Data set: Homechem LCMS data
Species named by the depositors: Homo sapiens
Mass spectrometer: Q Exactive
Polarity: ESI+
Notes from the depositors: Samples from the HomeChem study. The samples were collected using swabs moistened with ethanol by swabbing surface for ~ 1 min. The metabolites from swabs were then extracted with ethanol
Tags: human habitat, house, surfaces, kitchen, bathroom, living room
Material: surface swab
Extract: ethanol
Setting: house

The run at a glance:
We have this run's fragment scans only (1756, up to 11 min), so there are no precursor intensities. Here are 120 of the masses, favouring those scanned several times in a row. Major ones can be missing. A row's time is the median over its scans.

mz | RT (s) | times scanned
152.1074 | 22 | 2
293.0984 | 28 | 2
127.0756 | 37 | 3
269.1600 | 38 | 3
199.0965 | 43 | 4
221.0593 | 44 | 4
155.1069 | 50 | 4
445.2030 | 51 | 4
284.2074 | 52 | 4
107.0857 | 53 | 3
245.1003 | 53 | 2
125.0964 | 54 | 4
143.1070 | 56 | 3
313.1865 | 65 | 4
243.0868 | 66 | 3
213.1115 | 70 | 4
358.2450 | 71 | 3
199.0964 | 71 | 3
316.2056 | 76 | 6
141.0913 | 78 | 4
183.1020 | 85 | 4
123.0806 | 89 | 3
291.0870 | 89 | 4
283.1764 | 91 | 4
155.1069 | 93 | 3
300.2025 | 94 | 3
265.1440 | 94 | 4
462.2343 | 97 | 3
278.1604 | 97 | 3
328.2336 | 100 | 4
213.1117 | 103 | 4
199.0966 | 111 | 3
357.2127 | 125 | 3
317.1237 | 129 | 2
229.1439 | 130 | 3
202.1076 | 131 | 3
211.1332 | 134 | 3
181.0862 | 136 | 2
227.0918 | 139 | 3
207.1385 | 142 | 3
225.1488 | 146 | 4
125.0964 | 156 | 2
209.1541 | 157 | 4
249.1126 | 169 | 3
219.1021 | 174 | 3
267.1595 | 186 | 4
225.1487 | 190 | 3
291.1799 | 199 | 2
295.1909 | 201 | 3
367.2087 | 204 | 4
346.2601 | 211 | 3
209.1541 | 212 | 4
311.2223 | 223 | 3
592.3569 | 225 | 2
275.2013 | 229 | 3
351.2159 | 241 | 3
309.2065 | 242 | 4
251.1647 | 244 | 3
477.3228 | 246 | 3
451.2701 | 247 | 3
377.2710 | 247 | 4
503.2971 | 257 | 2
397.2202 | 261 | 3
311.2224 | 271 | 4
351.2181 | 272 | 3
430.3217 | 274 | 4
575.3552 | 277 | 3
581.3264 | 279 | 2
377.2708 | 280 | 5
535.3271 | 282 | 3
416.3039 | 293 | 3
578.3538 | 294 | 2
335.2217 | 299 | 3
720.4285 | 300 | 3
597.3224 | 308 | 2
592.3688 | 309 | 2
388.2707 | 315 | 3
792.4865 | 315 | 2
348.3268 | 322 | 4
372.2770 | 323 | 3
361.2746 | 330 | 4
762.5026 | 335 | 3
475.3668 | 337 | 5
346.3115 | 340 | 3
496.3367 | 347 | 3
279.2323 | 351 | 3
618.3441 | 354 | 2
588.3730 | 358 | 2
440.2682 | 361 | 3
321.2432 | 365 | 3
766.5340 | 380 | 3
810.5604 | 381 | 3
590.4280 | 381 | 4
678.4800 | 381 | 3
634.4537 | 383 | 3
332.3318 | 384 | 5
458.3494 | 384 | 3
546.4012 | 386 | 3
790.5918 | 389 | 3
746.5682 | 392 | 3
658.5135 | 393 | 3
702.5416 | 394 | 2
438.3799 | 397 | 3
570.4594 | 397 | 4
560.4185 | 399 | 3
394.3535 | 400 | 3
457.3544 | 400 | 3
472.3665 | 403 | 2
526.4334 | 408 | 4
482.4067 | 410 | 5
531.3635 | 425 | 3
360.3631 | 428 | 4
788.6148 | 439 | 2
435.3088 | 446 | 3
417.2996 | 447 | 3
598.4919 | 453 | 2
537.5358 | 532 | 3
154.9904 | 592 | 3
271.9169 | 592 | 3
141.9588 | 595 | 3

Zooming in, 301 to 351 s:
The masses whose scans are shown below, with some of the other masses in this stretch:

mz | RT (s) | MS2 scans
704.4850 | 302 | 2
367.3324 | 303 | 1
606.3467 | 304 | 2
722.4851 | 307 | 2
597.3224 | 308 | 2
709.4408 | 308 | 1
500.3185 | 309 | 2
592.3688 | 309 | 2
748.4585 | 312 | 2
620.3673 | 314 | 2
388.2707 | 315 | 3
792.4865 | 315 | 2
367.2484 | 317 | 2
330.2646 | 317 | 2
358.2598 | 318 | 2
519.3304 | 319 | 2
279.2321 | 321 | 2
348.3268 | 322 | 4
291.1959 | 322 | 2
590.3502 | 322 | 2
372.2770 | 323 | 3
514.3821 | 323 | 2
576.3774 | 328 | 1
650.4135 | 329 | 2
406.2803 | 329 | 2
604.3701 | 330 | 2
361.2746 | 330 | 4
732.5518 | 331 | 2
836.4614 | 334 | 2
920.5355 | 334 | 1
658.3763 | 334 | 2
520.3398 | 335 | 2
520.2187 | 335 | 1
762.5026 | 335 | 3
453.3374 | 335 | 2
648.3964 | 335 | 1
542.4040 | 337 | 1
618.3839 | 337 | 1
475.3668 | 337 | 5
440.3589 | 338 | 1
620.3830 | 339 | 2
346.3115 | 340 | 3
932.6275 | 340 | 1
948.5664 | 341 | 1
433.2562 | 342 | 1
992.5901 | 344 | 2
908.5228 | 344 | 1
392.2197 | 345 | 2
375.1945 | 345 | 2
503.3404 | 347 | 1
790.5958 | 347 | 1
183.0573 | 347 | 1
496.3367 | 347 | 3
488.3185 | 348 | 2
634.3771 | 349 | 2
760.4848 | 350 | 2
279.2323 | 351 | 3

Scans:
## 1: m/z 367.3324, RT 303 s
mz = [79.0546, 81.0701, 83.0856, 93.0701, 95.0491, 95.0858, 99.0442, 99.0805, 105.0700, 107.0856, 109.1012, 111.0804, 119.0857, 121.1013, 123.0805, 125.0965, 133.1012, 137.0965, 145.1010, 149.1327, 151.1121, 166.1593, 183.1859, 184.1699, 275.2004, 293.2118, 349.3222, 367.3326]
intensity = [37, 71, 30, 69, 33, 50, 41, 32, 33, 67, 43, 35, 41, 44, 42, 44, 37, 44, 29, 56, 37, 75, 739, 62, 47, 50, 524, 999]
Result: Best ion formula, uncertain: C22H43N2O2+.
Peak formulas, by exact mass:
367.3326 = precursor
349.3222 = C22H41N2O+ (loss of H2O)
184.1699 = C11H22NO+
183.1859 = C11H23N2+
166.1593 = C11H20N+
151.1121 = C10H15O+
149.1327 = C11H17+
137.0965 = C9H13O+
133.1012 = C10H13+
125.0965 = C8H13O+
123.0805 = C8H11O+
121.1013 = C9H13+
119.0857 = C9H11+
111.0804 = C7H11O+
109.1012 = C8H13+
107.0856 = C8H11+
105.0700 = C8H9+
99.0805 = C6H11O+
99.0442 = C5H7O2+
95.0858 = C7H11+
95.0491 = C6H7O+
93.0701 = C7H9+
83.0856 = C6H11+
81.0701 = C6H9+
79.0546 = C6H7+

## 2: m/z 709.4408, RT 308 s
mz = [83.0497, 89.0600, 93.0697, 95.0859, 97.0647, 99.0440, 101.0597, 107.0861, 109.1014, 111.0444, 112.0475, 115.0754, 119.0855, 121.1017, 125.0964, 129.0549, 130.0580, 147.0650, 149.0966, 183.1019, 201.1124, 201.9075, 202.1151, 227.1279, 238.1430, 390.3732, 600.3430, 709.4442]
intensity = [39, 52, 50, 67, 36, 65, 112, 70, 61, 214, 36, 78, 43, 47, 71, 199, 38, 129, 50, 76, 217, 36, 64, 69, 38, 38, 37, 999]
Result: Fragments with one fitting formula: 149.0966 C10H13O+, 129.0549 C6H9O3+, 125.0964 C8H13O+, 121.1017 C9H13+, 119.0855 C9H11+, 115.0754 C6H11O2+, 111.0444 C6H7O2+, 109.1014 C8H13+, 107.0861 C8H11+, 101.0597 C5H9O2+, 99.0440 C5H7O2+, 97.0647 C6H9O+, 95.0859 C7H11+, 93.0697 C7H9+, 89.0600 C4H9O2+, 83.0497 C5H7O+. Commonly read as 89.0600 (polyethylene glycol unit), though other structures fit.

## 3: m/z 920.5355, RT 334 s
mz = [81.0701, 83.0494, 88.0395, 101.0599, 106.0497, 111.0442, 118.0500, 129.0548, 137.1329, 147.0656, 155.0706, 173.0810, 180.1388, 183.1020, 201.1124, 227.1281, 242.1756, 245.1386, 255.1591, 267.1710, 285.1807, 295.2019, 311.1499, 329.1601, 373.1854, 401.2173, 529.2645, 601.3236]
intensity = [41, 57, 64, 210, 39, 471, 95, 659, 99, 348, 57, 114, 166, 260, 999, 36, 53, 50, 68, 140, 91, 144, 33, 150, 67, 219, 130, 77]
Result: Fragments with one fitting formula: 155.0706 C8H11O3+, 147.0656 C6H11O4+, 137.1329 C10H17+, 129.0548 C6H9O3+, 118.0500 C4H8NO3+, 111.0442 C6H7O2+, 101.0599 C5H9O2+, 88.0395 C3H6NO2+, 83.0494 C5H7O+.

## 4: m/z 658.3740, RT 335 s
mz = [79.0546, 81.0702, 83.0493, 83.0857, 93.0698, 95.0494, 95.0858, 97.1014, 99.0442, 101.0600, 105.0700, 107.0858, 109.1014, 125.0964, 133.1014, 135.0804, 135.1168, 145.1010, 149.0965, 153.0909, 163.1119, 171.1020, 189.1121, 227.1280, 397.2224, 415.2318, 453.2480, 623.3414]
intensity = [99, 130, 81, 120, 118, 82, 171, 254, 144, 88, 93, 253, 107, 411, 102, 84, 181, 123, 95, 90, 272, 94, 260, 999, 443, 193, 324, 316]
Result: Fragments with one fitting formula: 171.1020 C9H15O3+, 163.1119 C11H15O+, 149.0965 C10H13O+, 145.1010 C11H13+, 135.1168 C10H15+, 135.0804 C9H11O+, 133.1014 C10H13+, 125.0964 C8H13O+, 109.1014 C8H13+, 107.0858 C8H11+, 105.0700 C8H9+, 101.0600 C5H9O2+, 99.0442 C5H7O2+, 97.1014 C7H13+, 95.0858 C7H11+, 95.0494 C6H7O+, 93.0698 C7H9+, 83.0857 C6H11+, 83.0493 C5H7O+, 81.0702 C6H9+, 79.0546 C6H7+.

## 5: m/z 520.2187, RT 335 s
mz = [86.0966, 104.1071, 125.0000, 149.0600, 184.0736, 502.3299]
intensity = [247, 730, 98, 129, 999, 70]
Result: Fragments with one fitting formula: 104.1071 C5H14NO+, 86.0966 C5H12N+. Commonly read as 104.1071 (choline), though other structures fit.

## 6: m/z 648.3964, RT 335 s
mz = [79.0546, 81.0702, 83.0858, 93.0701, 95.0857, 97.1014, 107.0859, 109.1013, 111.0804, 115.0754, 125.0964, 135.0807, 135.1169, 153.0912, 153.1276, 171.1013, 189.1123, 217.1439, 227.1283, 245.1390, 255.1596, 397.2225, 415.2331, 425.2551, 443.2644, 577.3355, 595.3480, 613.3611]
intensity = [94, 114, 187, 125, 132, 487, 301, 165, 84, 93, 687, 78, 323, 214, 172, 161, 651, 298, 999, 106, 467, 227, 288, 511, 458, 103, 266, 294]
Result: Best ion formula, uncertain: C32H58NO12+.
Peak formulas, by exact mass:
613.3611 = C32H53O11+ (loss of H2O + NH3)
595.3480 = C32H51O10+ (loss of 2 H2O + NH3)
443.2644 = C23H39O8+
425.2551 = C23H37O7+
415.2331 = C21H35O8+
397.2225 = C21H33O7+
255.1596 = C14H23O4+
245.1390 = C12H21O5+
227.1283 = C12H19O4+
217.1439 = C11H21O4+
189.1123 = C9H17O4+
171.1013 = C9H15O3+
153.1276 = C10H17O+
153.0912 = C9H13O2+
135.1169 = C10H15+
135.0807 = C9H11O+
125.0964 = C8H13O+
115.0754 = C6H11O2+
111.0804 = C7H11O+
109.1013 = C8H13+
107.0859 = C8H11+
97.1014 = C7H13+
95.0857 = C7H11+
93.0701 = C7H9+
83.0858 = C6H11+
81.0702 = C6H9+
79.0546 = C6H7+

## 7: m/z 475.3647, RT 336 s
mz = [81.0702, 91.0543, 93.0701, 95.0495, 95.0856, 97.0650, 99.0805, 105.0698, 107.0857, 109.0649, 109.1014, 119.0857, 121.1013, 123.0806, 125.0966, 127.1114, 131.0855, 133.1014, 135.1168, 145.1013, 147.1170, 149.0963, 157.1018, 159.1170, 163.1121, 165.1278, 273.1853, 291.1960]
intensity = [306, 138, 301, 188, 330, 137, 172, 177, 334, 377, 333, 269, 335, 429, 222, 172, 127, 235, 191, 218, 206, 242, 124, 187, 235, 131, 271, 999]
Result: Fragments with one fitting formula: 165.1278 C11H17O+, 163.1121 C11H15O+, 159.1170 C12H15+, 157.1018 C12H13+, 149.0963 C10H13O+, 147.1170 C11H15+, 145.1013 C11H13+, 135.1168 C10H15+, 133.1014 C10H13+, 131.0855 C10H11+, 125.0966 C8H13O+, 123.0806 C8H11O+, 121.1013 C9H13+, 119.0857 C9H11+, 109.1014 C8H13+, 109.0649 C7H9O+, 107.0857 C8H11+, 105.0698 C8H9+, 99.0805 C6H11O+, 97.0650 C6H9O+, 95.0856 C7H11+, 95.0495 C6H7O+, 93.0701 C7H9+, 91.0543 C7H7+, 81.0702 C6H9+. Candidate ion formulas, none certain: C26H51O7+ 0.36.

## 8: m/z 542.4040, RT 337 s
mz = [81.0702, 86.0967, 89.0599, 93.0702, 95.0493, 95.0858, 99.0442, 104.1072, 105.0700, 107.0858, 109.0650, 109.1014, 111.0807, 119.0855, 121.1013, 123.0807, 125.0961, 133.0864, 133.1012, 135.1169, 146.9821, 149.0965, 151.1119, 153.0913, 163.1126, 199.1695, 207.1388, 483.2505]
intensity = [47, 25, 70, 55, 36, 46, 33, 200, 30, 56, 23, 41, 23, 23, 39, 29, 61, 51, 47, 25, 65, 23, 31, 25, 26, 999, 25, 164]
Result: Fragments with one fitting formula: 133.0864 C6H13O3+, 125.0961 C8H13O+, 107.0858 C8H11+, 104.1072 C5H14NO+, 93.0702 C7H9+, 89.0599 C4H9O2+. Commonly read as 104.1072 (choline), though other structures fit.

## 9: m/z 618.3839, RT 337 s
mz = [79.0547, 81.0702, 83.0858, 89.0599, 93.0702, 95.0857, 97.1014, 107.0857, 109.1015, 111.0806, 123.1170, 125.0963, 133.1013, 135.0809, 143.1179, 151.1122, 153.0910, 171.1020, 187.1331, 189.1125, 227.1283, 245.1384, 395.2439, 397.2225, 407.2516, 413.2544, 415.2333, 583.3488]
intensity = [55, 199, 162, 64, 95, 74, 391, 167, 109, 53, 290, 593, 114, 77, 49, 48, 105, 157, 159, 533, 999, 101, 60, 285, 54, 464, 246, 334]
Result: Best ion formula, uncertain: C31H56NO11+.
Peak formulas, by exact mass:
583.3488 = C31H51O10+ (loss of H2O + NH3)
415.2333 = C21H35O8+
413.2544 = C22H37O7+
397.2225 = C21H33O7+
395.2439 = C22H35O6+
245.1384 = C12H21O5+
227.1283 = C12H19O4+
189.1125 = C9H17O4+
187.1331 = C10H19O3+
171.1020 = C9H15O3+
153.0910 = C9H13O2+
151.1122 = C10H15O+
135.0809 = C9H11O+
133.1013 = C10H13+
125.0963 = C8H13O+
123.1170 = C9H15+
111.0806 = C7H11O+
109.1015 = C8H13+
107.0857 = C8H11+
97.1014 = C7H13+
95.0857 = C7H11+
93.0702 = C7H9+
89.0599 = C4H9O2+
83.0858 = C6H11+
81.0702 = C6H9+
79.0547 = C6H7+

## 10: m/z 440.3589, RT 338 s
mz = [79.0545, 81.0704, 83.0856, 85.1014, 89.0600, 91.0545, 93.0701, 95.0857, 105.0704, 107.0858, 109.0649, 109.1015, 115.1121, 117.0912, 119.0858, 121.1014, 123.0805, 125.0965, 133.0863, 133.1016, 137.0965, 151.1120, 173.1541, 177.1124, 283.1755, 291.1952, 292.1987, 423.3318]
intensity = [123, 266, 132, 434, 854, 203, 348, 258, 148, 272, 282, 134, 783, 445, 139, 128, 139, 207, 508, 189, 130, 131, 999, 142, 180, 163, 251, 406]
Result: Likely formula C22H46O7 ([M+NH4]+, ion C22H50NO7+). Likely class: Organooxygen compounds. A better scan would help confirm this.
Ranked candidates for C22H46O7 [M+NH4]+:
CCCCCCCCOCCOCCOCCOCCOCCOCCOCC: 9%
CCCCCCCCCCOCCOCCOCCOCCOCCOCCO: 7%
something else: 84%
Peak formulas, by exact mass:
423.3318 = C22H47O7+ (loss of NH3)
283.1755 = C12H27O7+
177.1124 = C8H17O4+
173.1541 = C10H21O2+
151.1120 = C10H15O+
137.0965 = C9H13O+
133.1016 = C10H13+
133.0863 = C6H13O3+
125.0965 = C8H13O+
123.0805 = C8H11O+
121.1014 = C9H13+
119.0858 = C9H11+
117.0912 = C6H13O2+
115.1121 = C7H15O+
109.1015 = C8H13+
109.0649 = C7H9O+
107.0858 = C8H11+
105.0704 = C8H9+
95.0857 = C7H11+
93.0701 = C7H9+
91.0545 = C7H7+
89.0600 = C4H9O2+
85.1014 = C6H13+
83.0856 = C6H11+
81.0704 = C6H9+
79.0545 = C6H7+

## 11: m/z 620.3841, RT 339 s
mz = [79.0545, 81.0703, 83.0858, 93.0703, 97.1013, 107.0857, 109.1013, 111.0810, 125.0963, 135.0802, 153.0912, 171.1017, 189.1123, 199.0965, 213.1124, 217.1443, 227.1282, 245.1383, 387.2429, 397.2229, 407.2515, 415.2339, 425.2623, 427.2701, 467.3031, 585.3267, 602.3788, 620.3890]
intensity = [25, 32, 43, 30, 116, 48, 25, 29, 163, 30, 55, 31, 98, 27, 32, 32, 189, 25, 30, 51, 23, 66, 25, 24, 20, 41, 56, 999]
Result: Fragments with one fitting formula: 171.1017 C9H15O3+, 125.0963 C8H13O+, 111.0810 C7H11O+, 109.1013 C8H13+, 107.0857 C8H11+, 97.1013 C7H13+, 93.0703 C7H9+, 83.0858 C6H11+, 81.0703 C6H9+, 79.0545 C6H7+.

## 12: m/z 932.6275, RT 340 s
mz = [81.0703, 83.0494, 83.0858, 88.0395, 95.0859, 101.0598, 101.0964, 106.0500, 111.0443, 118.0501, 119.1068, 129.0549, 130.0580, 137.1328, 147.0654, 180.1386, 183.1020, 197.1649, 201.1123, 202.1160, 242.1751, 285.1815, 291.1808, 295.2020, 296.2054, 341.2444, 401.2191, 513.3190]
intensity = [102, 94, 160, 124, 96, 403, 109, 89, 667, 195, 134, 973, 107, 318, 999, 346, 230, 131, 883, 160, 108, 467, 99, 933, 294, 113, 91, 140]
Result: Fragments with one fitting formula: 147.0654 C6H11O4+, 137.1328 C10H17+, 129.0549 C6H9O3+, 119.1068 C6H15O2+, 118.0501 C4H8NO3+, 111.0443 C6H7O2+, 106.0500 C3H8NO3+, 101.0964 C6H13O+, 101.0598 C5H9O2+, 95.0859 C7H11+, 88.0395 C3H6NO2+, 83.0858 C6H11+, 83.0494 C5H7O+, 81.0703 C6H9+.

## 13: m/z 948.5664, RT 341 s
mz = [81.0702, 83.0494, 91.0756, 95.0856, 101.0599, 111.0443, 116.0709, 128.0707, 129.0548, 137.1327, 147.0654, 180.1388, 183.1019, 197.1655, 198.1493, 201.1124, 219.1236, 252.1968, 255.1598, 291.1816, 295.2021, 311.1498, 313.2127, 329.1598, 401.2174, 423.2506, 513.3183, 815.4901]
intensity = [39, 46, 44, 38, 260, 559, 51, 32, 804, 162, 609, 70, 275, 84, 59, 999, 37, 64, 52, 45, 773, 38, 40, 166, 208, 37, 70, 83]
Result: Fragments with one fitting formula: 147.0654 C6H11O4+, 137.1327 C10H17+, 129.0548 C6H9O3+, 116.0709 C5H10NO2+, 111.0443 C6H7O2+, 101.0599 C5H9O2+.

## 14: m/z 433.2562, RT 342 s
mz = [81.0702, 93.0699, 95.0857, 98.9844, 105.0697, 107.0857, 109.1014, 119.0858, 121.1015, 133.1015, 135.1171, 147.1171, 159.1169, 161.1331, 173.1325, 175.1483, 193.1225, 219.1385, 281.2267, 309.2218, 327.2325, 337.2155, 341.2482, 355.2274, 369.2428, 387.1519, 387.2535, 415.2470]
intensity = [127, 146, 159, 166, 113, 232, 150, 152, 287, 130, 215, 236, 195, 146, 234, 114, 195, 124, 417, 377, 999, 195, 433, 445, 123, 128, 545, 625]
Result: Fragments with one fitting formula: 173.1325 C13H17+, 161.1331 C12H17+, 159.1169 C12H15+, 147.1171 C11H15+, 135.1171 C10H15+, 133.1015 C10H13+, 121.1015 C9H13+, 119.0858 C9H11+, 109.1014 C8H13+, 107.0857 C8H11+, 105.0697 C8H9+, 95.0857 C7H11+, 93.0699 C7H9+, 81.0702 C6H9+.

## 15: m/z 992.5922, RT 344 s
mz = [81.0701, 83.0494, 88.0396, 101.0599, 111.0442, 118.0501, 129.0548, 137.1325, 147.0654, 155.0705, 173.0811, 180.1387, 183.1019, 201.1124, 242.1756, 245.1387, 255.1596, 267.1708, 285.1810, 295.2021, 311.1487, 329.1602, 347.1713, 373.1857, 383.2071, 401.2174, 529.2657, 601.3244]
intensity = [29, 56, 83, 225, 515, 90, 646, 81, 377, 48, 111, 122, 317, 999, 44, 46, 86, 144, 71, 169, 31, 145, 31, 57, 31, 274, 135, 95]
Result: Fragments with one fitting formula: 173.0811 C8H13O4+, 147.0654 C6H11O4+, 137.1325 C10H17+, 129.0548 C6H9O3+, 118.0501 C4H8NO3+, 111.0442 C6H7O2+, 101.0599 C5H9O2+, 88.0396 C3H6NO2+, 83.0494 C5H7O+.

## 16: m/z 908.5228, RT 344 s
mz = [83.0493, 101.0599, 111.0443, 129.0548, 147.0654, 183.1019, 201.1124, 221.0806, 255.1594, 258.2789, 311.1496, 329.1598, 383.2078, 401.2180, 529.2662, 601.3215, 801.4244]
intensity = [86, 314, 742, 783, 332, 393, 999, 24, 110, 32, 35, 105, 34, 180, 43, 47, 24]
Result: Likely formula C44H74O18 ([M+NH4]+, ion C44H78NO18+).
Peak formulas, by exact mass:
601.3215 = C30H49O12+
529.2662 = C26H41O11+
401.2180 = C20H33O8+
329.1598 = C16H25O7+
255.1594 = C14H23O4+
201.1124 = C10H17O4+
183.1019 = C10H15O3+
147.0654 = C6H11O4+
129.0548 = C6H9O3+
111.0443 = C6H7O2+
101.0599 = C5H9O2+
83.0493 = C5H7O+

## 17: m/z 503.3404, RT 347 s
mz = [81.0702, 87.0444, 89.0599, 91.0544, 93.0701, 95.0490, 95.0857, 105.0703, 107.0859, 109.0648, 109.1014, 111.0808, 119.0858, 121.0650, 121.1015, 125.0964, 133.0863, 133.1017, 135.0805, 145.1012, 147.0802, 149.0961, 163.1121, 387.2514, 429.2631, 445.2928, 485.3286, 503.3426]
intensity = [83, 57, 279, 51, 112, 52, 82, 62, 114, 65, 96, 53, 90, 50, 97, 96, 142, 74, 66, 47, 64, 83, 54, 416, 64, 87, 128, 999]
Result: Losses from the precursor: H2O to 485.3286. Fragments with one fitting formula: 163.1121 C11H15O+, 149.0961 C10H13O+, 145.1012 C11H13+, 135.0805 C9H11O+, 133.1017 C10H13+, 133.0863 C6H13O3+, 125.0964 C8H13O+, 121.1015 C9H13+, 121.0650 C8H9O+, 119.0858 C9H11+, 111.0808 C7H11O+, 109.1014 C8H13+, 109.0648 C7H9O+, 107.0859 C8H11+, 105.0703 C8H9+, 95.0857 C7H11+, 95.0490 C6H7O+, 93.0701 C7H9+, 91.0544 C7H7+, 89.0599 C4H9O2+, 87.0444 C4H7O2+, 81.0702 C6H9+. Commonly read as 133.0863 (polyethylene glycol unit), 89.0599 (polyethylene glycol unit), though other structures fit.

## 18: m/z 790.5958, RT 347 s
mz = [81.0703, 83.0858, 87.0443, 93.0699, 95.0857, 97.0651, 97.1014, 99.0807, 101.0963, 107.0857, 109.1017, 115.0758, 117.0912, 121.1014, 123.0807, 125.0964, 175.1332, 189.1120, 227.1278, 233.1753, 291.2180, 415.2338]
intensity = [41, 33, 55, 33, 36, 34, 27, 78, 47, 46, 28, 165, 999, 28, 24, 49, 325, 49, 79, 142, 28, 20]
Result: Fragments with one fitting formula: 117.0912 C6H13O2+, 115.0758 C6H11O2+, 99.0807 C6H11O+, 87.0443 C4H7O2+.

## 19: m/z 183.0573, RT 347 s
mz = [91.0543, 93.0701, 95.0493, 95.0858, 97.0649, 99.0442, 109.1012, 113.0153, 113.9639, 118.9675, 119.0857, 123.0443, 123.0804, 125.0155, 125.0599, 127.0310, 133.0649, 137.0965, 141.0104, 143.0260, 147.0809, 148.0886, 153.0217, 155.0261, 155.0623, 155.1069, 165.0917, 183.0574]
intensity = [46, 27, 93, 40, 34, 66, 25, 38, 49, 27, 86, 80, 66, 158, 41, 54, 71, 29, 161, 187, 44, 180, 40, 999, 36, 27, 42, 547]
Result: Best ion formula, uncertain: C10H12ClO+.
Peak formulas, by exact mass:
183.0574 = precursor
155.0261 = C8H8ClO+ (loss of C2H4)
148.0886 = C10H12O+•
147.0809 = C10H11O+ (loss of HCl)
143.0260 = C7H8ClO+ (loss of C3H4)
141.0104 = C7H6ClO+ (loss of C3H6)
133.0649 = C9H9O+ (loss of CH3Cl)
127.0310 = C7H8Cl+ (loss of C3H4O)
125.0155 = C7H6Cl+ (loss of C3H6O)
123.0804 = C8H11O+ (loss of C2HCl)
119.0857 = C9H11+ (loss of CHClO)
95.0858 = C7H11+ (loss of C3HClO)
95.0493 = C6H7O+ (loss of C4H5Cl)
91.0543 = C7H7+ (loss of C3H5ClO)

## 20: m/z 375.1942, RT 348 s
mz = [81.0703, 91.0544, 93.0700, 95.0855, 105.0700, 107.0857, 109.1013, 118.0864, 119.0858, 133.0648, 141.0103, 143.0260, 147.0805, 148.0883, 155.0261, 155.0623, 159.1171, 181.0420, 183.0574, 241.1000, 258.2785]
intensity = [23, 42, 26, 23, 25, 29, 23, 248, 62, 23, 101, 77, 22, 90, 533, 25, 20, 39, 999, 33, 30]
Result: Fragments with one fitting formula: 119.0858 C9H11+, 118.0864 C5H12NO2+.

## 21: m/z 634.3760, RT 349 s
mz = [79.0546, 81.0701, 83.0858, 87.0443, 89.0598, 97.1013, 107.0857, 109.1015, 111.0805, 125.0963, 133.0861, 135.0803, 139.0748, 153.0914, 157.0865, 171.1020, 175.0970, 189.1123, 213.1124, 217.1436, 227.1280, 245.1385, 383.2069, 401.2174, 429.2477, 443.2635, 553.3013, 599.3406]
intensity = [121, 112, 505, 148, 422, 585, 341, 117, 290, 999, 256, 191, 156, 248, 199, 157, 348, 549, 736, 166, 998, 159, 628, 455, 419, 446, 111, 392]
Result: Fragments with one fitting formula: 171.1020 C9H15O3+, 157.0865 C8H13O3+, 153.0914 C9H13O2+, 135.0803 C9H11O+, 133.0861 C6H13O3+, 125.0963 C8H13O+, 111.0805 C7H11O+, 109.1015 C8H13+, 107.0857 C8H11+, 97.1013 C7H13+, 89.0598 C4H9O2+, 87.0443 C4H7O2+, 83.0858 C6H11+, 81.0701 C6H9+, 79.0546 C6H7+. Commonly read as 133.0861 (polyethylene glycol unit), 89.0598 (polyethylene glycol unit), though other structures fit.

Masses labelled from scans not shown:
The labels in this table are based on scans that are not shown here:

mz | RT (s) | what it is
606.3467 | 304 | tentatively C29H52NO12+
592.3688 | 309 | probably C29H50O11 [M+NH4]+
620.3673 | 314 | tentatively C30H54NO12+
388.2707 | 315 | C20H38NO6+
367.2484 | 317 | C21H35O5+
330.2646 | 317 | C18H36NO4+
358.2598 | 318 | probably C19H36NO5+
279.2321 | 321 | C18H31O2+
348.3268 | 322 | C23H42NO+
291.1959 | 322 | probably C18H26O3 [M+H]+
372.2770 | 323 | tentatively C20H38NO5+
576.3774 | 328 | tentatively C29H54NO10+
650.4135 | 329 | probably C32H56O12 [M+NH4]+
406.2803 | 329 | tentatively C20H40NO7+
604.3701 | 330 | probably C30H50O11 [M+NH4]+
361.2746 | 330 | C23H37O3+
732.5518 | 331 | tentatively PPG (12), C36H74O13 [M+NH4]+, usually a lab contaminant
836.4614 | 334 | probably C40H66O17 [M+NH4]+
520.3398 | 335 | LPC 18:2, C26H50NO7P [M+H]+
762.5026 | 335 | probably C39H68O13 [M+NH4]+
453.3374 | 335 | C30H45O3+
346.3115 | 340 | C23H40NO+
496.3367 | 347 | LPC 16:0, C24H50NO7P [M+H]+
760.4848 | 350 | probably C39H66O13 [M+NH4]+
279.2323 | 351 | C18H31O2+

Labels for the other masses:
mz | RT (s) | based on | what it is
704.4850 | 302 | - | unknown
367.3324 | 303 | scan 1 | tentatively C22H43N2O2+
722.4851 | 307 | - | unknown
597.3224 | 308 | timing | probably [M+Na]+ of the molecule that gives 592.3688 (C29H50O11)
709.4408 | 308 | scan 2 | unknown
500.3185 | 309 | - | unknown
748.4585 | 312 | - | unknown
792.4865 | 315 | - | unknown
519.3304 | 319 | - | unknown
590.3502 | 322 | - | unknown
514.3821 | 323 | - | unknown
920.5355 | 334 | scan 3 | unknown
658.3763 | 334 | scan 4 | unknown
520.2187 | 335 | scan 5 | unknown
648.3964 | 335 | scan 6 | tentatively C32H58NO12+
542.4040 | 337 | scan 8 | unknown
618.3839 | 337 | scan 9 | tentatively C31H56NO11+
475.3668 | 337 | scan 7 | unknown
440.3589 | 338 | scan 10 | probably C22H46O7 [M+NH4]+
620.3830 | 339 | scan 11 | unknown
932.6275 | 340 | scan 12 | unknown
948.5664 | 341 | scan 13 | unknown
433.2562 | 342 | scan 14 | unknown
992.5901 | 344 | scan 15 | unknown
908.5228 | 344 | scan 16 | probably C44H74O18 [M+NH4]+
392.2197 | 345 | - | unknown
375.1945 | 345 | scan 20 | unknown
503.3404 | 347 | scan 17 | unknown
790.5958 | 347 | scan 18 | unknown
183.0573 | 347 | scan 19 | tentatively C10H12ClO+
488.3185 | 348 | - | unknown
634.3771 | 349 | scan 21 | unknown

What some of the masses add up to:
- At 309 s, 2 masses probably come from one molecule, C29H50O11: 592.3688 [M+NH4]+ and 597.3224 [M+Na]+.